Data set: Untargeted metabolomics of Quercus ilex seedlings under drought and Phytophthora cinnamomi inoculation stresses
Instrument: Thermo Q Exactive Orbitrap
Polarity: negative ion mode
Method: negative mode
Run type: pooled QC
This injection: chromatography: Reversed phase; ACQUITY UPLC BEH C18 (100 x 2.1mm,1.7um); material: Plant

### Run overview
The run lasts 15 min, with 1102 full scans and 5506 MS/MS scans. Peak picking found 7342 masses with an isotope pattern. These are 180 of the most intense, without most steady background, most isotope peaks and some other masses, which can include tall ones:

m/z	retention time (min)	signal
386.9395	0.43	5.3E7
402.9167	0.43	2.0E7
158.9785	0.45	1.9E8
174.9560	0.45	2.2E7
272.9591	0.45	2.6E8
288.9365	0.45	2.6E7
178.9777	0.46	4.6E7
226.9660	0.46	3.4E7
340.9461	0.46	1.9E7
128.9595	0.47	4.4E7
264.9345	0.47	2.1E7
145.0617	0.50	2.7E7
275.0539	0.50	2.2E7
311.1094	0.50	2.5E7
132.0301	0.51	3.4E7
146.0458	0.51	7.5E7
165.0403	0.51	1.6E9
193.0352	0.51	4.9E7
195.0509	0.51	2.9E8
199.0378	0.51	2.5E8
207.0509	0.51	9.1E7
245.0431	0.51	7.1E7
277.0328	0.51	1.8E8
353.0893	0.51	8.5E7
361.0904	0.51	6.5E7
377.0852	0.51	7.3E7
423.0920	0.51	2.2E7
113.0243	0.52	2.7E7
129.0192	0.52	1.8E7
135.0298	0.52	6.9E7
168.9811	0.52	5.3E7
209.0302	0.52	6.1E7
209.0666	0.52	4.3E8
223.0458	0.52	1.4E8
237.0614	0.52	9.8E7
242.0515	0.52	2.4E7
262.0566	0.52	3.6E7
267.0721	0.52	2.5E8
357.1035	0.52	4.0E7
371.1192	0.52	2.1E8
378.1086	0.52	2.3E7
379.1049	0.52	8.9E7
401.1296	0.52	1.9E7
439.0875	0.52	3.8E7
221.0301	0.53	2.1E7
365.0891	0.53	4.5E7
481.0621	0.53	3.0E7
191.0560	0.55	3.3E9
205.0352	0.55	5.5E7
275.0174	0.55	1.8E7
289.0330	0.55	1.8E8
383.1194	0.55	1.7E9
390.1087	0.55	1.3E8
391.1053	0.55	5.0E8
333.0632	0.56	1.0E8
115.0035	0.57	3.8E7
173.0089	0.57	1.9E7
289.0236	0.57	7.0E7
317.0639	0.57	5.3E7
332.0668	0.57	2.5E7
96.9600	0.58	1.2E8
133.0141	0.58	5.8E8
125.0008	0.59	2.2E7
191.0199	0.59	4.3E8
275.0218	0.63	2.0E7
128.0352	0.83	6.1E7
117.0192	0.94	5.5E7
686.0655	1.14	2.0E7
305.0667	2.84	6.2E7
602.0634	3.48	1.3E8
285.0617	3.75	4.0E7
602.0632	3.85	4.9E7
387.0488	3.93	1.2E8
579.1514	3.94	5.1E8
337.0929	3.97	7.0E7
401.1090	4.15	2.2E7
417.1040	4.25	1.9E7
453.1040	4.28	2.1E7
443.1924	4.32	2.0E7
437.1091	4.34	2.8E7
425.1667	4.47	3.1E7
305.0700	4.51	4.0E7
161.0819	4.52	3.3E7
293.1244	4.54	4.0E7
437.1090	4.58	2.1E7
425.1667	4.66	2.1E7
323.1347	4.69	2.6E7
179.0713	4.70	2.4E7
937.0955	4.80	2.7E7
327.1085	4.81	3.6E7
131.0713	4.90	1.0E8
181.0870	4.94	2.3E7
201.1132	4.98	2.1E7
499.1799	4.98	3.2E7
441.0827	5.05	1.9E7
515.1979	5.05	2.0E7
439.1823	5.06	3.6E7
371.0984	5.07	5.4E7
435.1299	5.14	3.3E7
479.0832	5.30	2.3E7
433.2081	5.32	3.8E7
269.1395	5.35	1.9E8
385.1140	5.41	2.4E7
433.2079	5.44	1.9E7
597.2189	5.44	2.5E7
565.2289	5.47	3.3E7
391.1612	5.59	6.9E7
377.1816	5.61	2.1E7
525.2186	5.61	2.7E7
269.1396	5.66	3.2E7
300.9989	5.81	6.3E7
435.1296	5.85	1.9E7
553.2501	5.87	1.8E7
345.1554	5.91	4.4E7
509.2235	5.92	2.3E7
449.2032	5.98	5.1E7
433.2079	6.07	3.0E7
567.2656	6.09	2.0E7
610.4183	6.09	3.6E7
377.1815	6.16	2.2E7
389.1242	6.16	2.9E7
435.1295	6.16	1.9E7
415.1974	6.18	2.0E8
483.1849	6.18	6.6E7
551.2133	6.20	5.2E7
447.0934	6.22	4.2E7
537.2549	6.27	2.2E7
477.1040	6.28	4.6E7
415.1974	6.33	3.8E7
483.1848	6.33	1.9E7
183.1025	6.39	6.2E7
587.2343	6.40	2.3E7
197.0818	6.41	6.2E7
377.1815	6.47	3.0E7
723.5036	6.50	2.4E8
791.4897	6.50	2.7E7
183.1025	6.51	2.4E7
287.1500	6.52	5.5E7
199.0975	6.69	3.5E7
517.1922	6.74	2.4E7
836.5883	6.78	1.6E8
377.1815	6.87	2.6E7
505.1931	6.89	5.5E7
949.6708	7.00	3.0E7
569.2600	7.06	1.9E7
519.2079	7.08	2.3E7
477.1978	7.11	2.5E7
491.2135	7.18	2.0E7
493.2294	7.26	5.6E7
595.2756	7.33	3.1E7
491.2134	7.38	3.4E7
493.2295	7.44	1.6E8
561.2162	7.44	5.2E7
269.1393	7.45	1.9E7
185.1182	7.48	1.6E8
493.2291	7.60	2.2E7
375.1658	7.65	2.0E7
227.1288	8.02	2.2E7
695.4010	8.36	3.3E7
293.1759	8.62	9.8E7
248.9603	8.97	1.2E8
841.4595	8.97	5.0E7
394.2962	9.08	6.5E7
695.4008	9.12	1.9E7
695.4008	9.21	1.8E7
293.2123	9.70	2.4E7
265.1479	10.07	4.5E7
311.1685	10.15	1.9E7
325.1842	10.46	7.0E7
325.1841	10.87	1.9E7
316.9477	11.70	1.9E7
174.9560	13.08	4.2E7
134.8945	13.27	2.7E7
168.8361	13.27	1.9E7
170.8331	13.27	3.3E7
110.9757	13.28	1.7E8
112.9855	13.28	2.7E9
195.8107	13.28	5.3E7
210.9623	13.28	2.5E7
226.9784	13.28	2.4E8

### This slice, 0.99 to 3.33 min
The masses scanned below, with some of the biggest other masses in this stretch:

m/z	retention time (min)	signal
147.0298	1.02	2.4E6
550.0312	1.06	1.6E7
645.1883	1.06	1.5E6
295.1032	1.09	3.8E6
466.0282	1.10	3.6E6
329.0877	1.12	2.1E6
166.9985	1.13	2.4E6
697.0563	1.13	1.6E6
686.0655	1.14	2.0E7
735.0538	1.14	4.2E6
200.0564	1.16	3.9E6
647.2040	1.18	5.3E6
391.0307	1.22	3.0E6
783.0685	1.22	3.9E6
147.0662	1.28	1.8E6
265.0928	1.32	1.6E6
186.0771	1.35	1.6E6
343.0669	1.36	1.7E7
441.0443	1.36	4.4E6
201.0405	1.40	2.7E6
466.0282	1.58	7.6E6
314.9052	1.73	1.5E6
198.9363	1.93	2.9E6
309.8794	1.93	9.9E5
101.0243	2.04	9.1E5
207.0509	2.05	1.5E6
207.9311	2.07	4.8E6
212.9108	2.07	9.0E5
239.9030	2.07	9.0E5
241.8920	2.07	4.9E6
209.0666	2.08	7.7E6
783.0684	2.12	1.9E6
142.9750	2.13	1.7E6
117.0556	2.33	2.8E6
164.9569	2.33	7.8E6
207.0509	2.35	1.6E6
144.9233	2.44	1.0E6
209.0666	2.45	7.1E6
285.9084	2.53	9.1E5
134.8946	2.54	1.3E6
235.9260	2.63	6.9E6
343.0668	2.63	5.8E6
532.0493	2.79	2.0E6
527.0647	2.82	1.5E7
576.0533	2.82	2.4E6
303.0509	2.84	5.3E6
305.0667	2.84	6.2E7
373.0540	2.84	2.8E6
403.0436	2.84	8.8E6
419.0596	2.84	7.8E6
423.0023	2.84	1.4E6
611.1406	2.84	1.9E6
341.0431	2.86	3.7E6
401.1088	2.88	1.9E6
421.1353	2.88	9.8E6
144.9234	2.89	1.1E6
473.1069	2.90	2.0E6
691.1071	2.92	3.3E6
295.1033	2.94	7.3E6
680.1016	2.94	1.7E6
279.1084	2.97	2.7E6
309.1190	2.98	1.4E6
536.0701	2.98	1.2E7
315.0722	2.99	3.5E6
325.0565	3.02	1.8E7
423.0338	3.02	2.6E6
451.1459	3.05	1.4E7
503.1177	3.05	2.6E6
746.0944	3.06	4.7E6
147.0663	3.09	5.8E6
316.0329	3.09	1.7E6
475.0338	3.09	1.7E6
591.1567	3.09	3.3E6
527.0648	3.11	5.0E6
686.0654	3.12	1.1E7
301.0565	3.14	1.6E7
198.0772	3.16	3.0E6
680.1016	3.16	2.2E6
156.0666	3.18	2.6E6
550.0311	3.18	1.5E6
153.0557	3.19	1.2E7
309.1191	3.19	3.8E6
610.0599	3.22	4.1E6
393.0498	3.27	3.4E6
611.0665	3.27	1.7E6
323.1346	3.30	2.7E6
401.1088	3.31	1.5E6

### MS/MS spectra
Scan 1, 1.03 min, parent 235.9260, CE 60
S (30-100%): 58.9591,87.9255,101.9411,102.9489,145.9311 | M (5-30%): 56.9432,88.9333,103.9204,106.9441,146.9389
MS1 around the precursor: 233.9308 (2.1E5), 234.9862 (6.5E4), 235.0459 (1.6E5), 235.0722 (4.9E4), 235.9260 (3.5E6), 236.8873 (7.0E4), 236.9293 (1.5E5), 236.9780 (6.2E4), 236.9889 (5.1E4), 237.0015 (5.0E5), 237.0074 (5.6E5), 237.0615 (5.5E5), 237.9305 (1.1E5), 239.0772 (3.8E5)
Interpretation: Likely inorganic or metal-containing ion.

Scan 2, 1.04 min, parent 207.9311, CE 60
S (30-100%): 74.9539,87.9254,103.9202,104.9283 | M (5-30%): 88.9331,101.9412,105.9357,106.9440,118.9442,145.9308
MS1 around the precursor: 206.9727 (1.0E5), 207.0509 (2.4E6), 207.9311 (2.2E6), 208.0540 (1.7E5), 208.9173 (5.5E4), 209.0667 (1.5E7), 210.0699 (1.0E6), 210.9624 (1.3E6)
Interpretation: Likely inorganic or metal-containing ion.

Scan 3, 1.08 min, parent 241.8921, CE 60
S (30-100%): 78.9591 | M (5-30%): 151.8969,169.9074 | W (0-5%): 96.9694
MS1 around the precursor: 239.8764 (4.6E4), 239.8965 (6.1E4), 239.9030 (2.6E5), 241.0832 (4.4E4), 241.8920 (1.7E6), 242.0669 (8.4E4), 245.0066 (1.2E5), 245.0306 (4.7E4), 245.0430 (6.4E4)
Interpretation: Likely inorganic or metal-containing ion.

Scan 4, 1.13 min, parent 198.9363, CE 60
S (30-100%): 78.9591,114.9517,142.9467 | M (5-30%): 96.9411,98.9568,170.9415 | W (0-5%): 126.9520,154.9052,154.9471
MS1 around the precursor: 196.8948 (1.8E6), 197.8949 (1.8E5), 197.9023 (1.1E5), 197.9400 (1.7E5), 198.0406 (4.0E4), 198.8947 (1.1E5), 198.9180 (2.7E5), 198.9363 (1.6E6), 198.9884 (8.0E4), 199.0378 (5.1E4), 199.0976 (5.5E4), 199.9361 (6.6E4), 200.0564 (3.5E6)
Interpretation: Likely inorganic or metal-containing ion.

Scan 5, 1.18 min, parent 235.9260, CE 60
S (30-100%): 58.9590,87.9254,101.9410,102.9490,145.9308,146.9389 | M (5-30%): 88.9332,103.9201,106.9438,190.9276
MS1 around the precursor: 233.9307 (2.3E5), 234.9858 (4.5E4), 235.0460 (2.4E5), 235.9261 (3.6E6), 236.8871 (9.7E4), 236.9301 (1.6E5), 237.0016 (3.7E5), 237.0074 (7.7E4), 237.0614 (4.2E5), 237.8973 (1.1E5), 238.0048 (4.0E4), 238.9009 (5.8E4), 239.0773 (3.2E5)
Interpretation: Likely inorganic or metal-containing ion.

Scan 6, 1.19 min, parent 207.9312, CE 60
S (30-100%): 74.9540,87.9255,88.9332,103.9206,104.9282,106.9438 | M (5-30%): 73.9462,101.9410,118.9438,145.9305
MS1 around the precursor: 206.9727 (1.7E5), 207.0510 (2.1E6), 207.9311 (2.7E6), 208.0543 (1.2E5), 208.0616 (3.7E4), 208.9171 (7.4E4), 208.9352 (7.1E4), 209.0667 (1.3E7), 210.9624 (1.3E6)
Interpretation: Likely inorganic or metal-containing ion.

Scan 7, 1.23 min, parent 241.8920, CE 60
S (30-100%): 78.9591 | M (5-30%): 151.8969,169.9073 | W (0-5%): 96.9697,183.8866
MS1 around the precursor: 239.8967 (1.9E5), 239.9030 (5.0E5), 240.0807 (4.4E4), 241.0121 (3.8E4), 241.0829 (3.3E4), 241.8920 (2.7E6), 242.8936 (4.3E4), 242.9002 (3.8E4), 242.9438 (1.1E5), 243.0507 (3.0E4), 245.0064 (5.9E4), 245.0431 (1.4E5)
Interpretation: Likely inorganic or metal-containing ion.

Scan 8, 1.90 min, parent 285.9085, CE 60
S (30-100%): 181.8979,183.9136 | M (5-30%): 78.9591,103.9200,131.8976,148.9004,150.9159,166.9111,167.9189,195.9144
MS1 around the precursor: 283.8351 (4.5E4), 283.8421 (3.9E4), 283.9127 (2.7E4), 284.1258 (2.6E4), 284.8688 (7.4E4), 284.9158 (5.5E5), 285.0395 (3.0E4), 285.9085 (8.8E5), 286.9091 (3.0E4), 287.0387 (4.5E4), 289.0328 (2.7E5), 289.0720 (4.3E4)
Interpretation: Likely inorganic or metal-containing ion.

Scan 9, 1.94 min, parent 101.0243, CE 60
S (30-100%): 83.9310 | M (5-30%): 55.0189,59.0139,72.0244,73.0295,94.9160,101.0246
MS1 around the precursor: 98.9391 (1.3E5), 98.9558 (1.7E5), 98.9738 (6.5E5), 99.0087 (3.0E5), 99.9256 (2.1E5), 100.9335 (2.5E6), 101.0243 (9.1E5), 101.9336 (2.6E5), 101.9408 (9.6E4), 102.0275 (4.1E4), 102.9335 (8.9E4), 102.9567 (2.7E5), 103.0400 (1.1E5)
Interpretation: Composition C4H5O3-; not identified further. The spectrum may be mixed.

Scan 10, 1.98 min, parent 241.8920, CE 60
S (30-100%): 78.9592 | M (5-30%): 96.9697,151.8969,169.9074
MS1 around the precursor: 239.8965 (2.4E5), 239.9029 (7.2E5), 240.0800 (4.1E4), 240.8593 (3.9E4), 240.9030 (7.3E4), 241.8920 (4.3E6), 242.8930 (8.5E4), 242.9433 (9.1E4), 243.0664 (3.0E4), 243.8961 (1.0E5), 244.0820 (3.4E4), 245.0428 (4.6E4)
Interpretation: Likely inorganic or metal-containing ion.

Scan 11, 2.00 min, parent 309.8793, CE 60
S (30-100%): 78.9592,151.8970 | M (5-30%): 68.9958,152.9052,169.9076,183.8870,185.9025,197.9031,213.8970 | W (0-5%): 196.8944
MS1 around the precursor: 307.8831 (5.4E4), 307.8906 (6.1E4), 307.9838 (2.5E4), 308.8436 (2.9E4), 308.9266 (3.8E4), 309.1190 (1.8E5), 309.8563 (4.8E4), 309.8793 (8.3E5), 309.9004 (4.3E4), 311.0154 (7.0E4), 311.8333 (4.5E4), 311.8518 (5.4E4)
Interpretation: Likely inorganic or metal-containing ion.

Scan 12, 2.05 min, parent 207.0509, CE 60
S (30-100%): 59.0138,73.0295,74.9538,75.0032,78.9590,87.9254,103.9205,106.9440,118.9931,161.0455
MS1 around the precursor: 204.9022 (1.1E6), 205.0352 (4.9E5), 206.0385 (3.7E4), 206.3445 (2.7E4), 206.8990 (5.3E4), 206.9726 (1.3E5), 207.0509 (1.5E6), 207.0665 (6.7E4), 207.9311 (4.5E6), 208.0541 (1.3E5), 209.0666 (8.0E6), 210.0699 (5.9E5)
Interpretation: Composition C7H11O7-; not identified further. Much of the strong signal is not assigned to this ion.

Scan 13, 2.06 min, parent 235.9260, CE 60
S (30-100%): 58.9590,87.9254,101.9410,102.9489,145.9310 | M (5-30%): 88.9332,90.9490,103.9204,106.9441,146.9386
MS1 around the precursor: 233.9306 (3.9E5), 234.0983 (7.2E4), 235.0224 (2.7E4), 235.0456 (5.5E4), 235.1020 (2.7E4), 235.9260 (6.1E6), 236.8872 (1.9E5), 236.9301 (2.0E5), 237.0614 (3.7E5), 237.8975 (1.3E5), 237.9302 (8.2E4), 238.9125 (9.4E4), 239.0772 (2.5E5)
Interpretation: Likely inorganic or metal-containing ion.

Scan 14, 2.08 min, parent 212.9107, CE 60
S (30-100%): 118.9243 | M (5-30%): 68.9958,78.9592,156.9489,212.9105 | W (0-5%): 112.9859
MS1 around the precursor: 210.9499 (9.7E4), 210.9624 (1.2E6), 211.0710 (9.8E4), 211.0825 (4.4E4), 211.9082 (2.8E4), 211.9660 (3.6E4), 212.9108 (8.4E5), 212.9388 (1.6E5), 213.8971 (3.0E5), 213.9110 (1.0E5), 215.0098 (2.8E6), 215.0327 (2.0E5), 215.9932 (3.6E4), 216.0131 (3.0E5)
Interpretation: Likely inorganic or metal-containing ion.

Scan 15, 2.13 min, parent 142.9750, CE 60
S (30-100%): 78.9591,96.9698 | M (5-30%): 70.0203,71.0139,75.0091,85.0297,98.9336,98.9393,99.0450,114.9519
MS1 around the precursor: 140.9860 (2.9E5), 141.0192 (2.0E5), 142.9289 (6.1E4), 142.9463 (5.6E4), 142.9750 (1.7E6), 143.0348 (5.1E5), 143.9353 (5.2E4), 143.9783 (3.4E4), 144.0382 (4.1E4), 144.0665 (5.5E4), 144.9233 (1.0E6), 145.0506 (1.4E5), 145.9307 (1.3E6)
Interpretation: Tentative composition CH4O6P-.
Fragment ions:
  78.9591 O3P- loss of CH2O2 + H2O
  96.9698 H2O4P- loss of CH2O2

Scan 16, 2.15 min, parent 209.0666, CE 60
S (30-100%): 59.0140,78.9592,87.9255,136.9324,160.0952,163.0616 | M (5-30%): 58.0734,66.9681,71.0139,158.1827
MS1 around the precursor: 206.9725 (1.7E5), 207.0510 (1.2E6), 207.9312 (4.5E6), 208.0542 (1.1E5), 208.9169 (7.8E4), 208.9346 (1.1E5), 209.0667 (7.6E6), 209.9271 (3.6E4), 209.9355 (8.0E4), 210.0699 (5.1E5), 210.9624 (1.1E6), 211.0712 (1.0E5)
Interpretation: Composition C7H13O7-; not identified further. Much of the strong signal is not assigned to this ion.

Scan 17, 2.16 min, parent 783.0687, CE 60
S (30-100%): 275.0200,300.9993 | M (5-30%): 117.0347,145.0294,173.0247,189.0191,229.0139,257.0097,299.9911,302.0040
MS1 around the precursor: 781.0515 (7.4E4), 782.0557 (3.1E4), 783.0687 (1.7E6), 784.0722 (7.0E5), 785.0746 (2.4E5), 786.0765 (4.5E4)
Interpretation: Tentatively O=C1OC2C(O)OC3COC(=O)c4cc(O)c(O)c(O)c4-c4c(cc(O)c(O)c4O)C(=O)OC3C2OC(=O)c2cc(O)c(O)c(O)c2-c2cc1c(O)c(O)c2O or a related isomer (C34H24O22, [M-H]-). Class: Tannins.
Fragment ions:
  117.0347 C8H5O-
  145.0294 C9H5O2-
  275.0200 C13H7O7-

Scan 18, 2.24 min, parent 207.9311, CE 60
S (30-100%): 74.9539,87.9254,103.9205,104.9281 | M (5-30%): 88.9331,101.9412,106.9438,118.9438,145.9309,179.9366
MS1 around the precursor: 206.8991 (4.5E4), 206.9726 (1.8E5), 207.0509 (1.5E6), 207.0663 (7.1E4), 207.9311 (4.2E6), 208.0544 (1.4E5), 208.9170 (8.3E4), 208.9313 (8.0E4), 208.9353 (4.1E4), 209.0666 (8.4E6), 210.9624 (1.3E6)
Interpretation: Likely inorganic or metal-containing ion.

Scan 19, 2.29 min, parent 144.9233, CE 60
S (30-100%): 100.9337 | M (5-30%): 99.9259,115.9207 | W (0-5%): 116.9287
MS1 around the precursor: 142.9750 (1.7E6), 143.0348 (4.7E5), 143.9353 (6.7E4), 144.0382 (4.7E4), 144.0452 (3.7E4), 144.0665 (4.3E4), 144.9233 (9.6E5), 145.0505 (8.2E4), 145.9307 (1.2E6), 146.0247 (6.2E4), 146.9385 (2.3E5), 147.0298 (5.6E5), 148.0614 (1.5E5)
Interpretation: Likely inorganic or metal-containing ion.

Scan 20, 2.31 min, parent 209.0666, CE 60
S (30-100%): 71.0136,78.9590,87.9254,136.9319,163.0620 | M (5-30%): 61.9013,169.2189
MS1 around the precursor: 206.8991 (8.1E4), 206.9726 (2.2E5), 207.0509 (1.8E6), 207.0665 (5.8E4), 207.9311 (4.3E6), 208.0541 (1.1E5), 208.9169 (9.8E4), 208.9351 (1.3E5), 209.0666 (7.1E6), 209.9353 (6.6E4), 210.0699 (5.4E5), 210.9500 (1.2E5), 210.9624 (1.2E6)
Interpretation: Composition C7H13O7-; not identified further. Much of the strong signal is not assigned to this ion.

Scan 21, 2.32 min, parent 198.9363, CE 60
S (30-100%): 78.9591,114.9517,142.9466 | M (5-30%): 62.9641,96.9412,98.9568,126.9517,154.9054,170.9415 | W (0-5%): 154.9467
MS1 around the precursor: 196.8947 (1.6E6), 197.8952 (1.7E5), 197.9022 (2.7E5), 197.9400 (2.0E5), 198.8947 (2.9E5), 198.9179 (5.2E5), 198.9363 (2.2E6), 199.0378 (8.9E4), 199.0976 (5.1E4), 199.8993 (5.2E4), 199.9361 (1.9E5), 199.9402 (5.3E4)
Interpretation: Likely inorganic or metal-containing ion.

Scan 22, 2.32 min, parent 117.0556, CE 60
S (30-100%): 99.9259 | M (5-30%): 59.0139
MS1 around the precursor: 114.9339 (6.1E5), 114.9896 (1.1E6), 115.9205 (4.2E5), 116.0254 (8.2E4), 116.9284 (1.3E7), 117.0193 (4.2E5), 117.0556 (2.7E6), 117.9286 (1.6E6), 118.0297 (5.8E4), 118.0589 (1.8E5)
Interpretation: Composition C5H9O3-; not identified further. A better scan would help confirm this. The spectrum may be mixed.

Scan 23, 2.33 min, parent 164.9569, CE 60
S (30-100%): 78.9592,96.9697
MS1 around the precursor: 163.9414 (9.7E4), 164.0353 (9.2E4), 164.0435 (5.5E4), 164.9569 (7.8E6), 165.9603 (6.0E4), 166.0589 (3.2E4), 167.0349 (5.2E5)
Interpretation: Tentatively dihydroxymethyl dihydrogen phosphate, O=P(O)(O)OC(O)O or a related isomer (CH5O6P, [M+Na-2H]-). Another ion of the same compound would help confirm this.
Fragment ions:
  78.9592 O3P- loss of CH3NaO3
  96.9697 H2O4P- loss of CHNaO2

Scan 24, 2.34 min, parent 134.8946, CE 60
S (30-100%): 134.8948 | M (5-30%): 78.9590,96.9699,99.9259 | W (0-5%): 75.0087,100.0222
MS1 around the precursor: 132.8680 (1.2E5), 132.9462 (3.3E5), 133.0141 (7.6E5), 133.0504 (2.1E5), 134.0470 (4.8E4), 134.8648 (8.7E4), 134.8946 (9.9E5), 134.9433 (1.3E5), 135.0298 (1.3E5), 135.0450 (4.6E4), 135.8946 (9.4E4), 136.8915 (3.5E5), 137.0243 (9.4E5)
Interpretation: Likely inorganic or metal-containing ion.

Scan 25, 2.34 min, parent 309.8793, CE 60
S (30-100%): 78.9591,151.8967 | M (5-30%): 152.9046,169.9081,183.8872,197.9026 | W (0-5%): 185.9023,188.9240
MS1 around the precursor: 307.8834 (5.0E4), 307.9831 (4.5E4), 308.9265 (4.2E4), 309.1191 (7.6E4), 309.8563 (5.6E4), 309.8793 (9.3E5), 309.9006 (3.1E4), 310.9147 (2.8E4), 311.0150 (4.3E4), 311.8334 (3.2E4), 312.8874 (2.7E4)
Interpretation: Likely inorganic or metal-containing ion.

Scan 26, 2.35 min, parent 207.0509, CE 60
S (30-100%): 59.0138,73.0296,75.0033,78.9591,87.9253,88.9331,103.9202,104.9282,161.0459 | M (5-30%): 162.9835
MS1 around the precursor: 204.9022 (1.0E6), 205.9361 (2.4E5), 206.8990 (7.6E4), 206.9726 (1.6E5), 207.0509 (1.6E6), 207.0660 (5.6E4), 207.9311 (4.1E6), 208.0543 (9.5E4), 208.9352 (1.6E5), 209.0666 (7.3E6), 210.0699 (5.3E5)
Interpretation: Composition C7H11O7-; not identified further. Much of the strong signal is not assigned to this ion.

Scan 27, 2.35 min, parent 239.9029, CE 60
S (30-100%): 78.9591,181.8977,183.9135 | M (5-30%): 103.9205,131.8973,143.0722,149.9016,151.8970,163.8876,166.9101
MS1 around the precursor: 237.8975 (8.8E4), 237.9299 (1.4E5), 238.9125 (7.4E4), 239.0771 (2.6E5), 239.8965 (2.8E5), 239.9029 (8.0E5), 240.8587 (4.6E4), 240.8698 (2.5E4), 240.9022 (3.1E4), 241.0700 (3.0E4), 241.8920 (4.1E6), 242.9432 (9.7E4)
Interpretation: Likely inorganic or metal-containing ion.

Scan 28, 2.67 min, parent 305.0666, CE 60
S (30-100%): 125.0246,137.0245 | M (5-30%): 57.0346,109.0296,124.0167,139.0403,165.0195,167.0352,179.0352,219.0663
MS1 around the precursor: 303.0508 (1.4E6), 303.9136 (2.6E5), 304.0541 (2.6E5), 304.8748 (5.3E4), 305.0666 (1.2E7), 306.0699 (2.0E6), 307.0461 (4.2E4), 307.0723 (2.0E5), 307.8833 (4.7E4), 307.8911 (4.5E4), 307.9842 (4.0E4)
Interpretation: [M-H]- of Epigallocatechin (C15H14O7); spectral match. Oc1cc(O)c2c(c1)OC(c1cc(O)c(O)c(O)c1)C(O)C2.
Fragment ions:
  57.0346 C3H5O-
  109.0296 C6H5O2- loss of C9H8O5
  124.0167 C6H4O3-•
  125.0246 C6H5O3- (piece *c1cc(O)c(O)c(O)c1)
  137.0245 C7H5O3- loss of C8H8O4
  139.0403 C7H7O3- loss of C8H6O4
  165.0195 C8H5O4- loss of C7H8O3
  167.0352 C8H7O4- loss of C7H6O3
  179.0352 C9H7O4- (piece *C1Oc2cc(O)cc(O)c2CC1O)
  219.0663 C12H11O4- loss of C3H2O3

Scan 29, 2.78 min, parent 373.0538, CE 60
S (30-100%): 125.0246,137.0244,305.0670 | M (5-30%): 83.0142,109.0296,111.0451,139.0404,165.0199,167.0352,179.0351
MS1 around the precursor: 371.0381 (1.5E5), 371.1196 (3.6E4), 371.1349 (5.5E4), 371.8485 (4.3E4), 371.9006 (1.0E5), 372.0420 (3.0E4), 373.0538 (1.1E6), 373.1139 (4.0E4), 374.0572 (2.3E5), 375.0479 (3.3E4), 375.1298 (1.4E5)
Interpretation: Elutes with scan 28, and the two masses fit one molecule, C15H14O7, as [M-H]- there and [M-H+HCOONa]- here. [M-H+HCOONa]- of C15H14O7, probably Epigallocatechin, Oc1cc(O)c2c(c1)OC(c1cc(O)c(O)c(O)c1)C(O)C2. Another ion of the same compound would help confirm this.
Fragment ions:
  83.0142 C4H3O2-
  109.0296 C6H5O2-
  111.0451 C6H7O2-
  125.0246 C6H5O3- (piece *c1cc(O)c(O)c(O)c1)
  137.0244 C7H5O3-
  139.0404 C7H7O3-
  165.0199 C8H5O4-
  167.0352 C8H7O4-
  179.0351 C9H7O4- (piece *C1Oc2cc(O)cc(O)c2CC1O)
  305.0670 C15H13O7- loss of CHNaO2

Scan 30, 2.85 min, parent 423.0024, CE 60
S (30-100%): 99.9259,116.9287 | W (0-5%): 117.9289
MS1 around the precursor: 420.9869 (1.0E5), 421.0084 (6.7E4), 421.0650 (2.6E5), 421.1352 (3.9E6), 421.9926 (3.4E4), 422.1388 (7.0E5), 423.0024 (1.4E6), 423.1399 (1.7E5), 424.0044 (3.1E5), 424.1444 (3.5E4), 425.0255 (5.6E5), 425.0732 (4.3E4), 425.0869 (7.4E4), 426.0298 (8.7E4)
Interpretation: Likely inorganic or metal-containing ion.

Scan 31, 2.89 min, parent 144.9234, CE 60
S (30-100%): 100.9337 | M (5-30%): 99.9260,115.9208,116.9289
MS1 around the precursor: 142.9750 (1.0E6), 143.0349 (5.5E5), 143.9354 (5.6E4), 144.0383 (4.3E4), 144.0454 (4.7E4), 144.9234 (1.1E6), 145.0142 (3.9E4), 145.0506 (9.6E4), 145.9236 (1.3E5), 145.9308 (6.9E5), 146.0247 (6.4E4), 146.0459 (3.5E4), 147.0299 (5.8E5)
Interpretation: Likely inorganic or metal-containing ion.

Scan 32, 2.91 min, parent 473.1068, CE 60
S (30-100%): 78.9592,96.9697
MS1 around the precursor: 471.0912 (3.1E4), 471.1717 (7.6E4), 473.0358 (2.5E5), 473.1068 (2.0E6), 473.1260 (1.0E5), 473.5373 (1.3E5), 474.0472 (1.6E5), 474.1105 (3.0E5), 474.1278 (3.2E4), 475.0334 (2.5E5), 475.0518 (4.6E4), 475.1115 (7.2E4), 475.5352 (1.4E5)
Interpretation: Tentative composition C16H26O14P-. A better scan would help confirm this.
Fragment ions:
  78.9592 O3P-
  96.9697 H2O4P-

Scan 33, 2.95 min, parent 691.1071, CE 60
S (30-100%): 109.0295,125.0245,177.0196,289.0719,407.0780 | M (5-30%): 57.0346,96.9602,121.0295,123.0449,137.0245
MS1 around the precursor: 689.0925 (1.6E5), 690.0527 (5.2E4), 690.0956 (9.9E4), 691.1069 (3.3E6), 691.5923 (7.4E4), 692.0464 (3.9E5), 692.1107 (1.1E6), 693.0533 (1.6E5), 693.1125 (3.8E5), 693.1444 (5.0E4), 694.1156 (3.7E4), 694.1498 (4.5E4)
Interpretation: Fragments with one fitting formula: 125.0245 C6H5O3-, 123.0449 C7H7O2-, 109.0295 C6H5O2-, 57.0346 C3H5O-.

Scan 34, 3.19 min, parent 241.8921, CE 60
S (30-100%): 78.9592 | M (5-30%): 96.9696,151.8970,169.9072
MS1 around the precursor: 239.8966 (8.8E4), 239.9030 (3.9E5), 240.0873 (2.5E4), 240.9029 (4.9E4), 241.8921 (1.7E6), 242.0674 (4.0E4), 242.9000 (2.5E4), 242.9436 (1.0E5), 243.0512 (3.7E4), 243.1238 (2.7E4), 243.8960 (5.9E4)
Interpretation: Likely inorganic or metal-containing ion.

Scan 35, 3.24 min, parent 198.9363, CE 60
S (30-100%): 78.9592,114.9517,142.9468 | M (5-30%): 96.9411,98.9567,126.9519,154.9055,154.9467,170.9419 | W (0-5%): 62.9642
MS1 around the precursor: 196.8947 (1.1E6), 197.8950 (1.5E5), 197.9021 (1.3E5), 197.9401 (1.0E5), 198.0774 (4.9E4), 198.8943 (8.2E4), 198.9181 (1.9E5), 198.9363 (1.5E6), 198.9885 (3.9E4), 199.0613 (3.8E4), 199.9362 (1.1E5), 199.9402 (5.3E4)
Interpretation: Likely inorganic or metal-containing ion.

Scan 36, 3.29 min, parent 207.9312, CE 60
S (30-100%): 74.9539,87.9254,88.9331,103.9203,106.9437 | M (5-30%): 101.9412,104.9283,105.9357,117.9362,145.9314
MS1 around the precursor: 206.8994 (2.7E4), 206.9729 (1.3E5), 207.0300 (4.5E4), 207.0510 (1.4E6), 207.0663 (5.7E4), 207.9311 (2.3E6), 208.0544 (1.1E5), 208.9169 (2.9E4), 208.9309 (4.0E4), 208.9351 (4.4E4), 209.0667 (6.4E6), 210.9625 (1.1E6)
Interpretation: Likely inorganic or metal-containing ion.

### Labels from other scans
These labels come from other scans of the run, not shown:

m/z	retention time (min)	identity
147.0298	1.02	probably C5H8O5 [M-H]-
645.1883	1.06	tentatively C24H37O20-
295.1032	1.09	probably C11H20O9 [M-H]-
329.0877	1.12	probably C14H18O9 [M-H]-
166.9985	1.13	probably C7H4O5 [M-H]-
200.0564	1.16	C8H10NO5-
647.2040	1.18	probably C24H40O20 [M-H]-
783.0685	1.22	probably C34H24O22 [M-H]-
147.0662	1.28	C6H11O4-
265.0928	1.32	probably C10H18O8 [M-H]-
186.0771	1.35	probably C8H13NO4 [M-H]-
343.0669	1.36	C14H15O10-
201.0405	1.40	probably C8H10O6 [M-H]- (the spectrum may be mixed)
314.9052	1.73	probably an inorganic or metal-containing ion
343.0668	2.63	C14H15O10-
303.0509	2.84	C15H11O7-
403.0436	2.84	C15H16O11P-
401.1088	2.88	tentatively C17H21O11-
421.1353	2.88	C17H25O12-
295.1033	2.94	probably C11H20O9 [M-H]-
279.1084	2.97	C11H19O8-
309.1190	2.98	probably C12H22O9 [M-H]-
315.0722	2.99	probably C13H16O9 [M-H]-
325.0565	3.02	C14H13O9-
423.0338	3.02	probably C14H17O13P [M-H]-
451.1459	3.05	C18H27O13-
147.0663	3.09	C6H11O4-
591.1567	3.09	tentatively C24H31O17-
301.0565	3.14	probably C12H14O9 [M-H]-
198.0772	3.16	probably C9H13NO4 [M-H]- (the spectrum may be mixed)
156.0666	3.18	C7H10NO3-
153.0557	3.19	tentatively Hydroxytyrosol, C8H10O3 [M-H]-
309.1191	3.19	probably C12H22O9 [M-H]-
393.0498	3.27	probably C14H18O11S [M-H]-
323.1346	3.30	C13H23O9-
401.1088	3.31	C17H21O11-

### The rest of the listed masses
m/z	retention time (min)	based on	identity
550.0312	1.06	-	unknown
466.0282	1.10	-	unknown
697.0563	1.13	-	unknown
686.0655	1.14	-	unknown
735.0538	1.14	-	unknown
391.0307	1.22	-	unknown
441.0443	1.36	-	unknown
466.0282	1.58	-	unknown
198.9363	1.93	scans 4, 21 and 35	probably an inorganic or metal-containing ion
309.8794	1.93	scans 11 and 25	probably an inorganic or metal-containing ion
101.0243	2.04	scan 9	probably C4H5O3- (the spectrum may be mixed)
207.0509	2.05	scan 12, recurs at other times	probably C7H11O7- (the spectrum may be mixed) (perhaps background, or a peak's tail)
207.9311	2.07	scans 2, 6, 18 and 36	probably an inorganic or metal-containing ion
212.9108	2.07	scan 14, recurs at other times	probably an inorganic or metal-containing ion (perhaps background, or a peak's tail)
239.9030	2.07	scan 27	probably an inorganic or metal-containing ion
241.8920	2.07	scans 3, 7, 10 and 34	probably an inorganic or metal-containing ion
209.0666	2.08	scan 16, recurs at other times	probably C7H13O7- (the spectrum may be mixed) (perhaps background, or a peak's tail)
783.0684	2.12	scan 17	tentatively O=C1OC2C(O)OC3COC(=O)c4cc(O)c(O)c(O)c4-c4c(cc(O)c(O)c4O)C(=O)OC3C2OC(=O)c2cc(O)c(O)c(O)c2-c2cc1c(O)c(O)c2O or an isomer, C34H24O22 [M-H]-
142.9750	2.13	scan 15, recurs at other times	tentatively CH4O6P- (perhaps background, or a peak's tail)
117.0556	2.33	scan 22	probably C5H9O3- (the spectrum may be mixed)
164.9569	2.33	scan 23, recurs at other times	tentatively dihydroxymethyl dihydrogen phosphate or an isomer, CH5O6P [M+Na-2H]- (perhaps background, or a peak's tail)
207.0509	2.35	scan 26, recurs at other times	probably C7H11O7- (the spectrum may be mixed) (perhaps background, or a peak's tail)
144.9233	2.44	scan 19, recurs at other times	probably an inorganic or metal-containing ion (perhaps background, or a peak's tail)
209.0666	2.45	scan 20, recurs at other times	probably C7H13O7- (the spectrum may be mixed) (perhaps background, or a peak's tail)
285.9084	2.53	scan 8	probably an inorganic or metal-containing ion
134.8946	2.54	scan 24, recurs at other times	probably an inorganic or metal-containing ion (perhaps background, or a peak's tail)
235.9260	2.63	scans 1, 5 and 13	probably an inorganic or metal-containing ion
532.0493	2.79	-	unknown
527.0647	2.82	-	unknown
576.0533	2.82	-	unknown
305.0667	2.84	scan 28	putatively Epigallocatechin, C15H14O7 [M-H]-
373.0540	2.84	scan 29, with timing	probably [M-H+HCOONa]- of the molecule that gives 305.0667 (putatively Epigallocatechin)
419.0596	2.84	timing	probably [M+CF3COO]- of the molecule that gives 305.0667 (putatively Epigallocatechin)
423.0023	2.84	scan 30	probably an inorganic or metal-containing ion
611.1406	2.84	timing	probably [2M-H]- of the molecule that gives 305.0667 (putatively Epigallocatechin)
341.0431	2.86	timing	probably [M+Cl]- of the molecule that gives 305.0667 (putatively Epigallocatechin)
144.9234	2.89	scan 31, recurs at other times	probably an inorganic or metal-containing ion (perhaps background, or a peak's tail)
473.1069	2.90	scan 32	tentatively C16H26O14P-
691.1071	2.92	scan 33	unknown
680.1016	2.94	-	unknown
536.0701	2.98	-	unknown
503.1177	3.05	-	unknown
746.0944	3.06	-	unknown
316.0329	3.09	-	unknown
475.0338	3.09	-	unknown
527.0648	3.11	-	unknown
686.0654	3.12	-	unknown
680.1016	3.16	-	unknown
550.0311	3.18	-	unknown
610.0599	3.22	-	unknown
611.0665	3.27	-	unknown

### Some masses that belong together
- At 2.84 min, 5 masses probably come from one molecule, putatively Epigallocatechin (C15H14O7): 305.0667 [M-H]-, 341.0431 [M+Cl]-, 373.0540 [M-H+HCOONa]-, 419.0596 [M+CF3COO]- and 611.1406 [2M-H]-.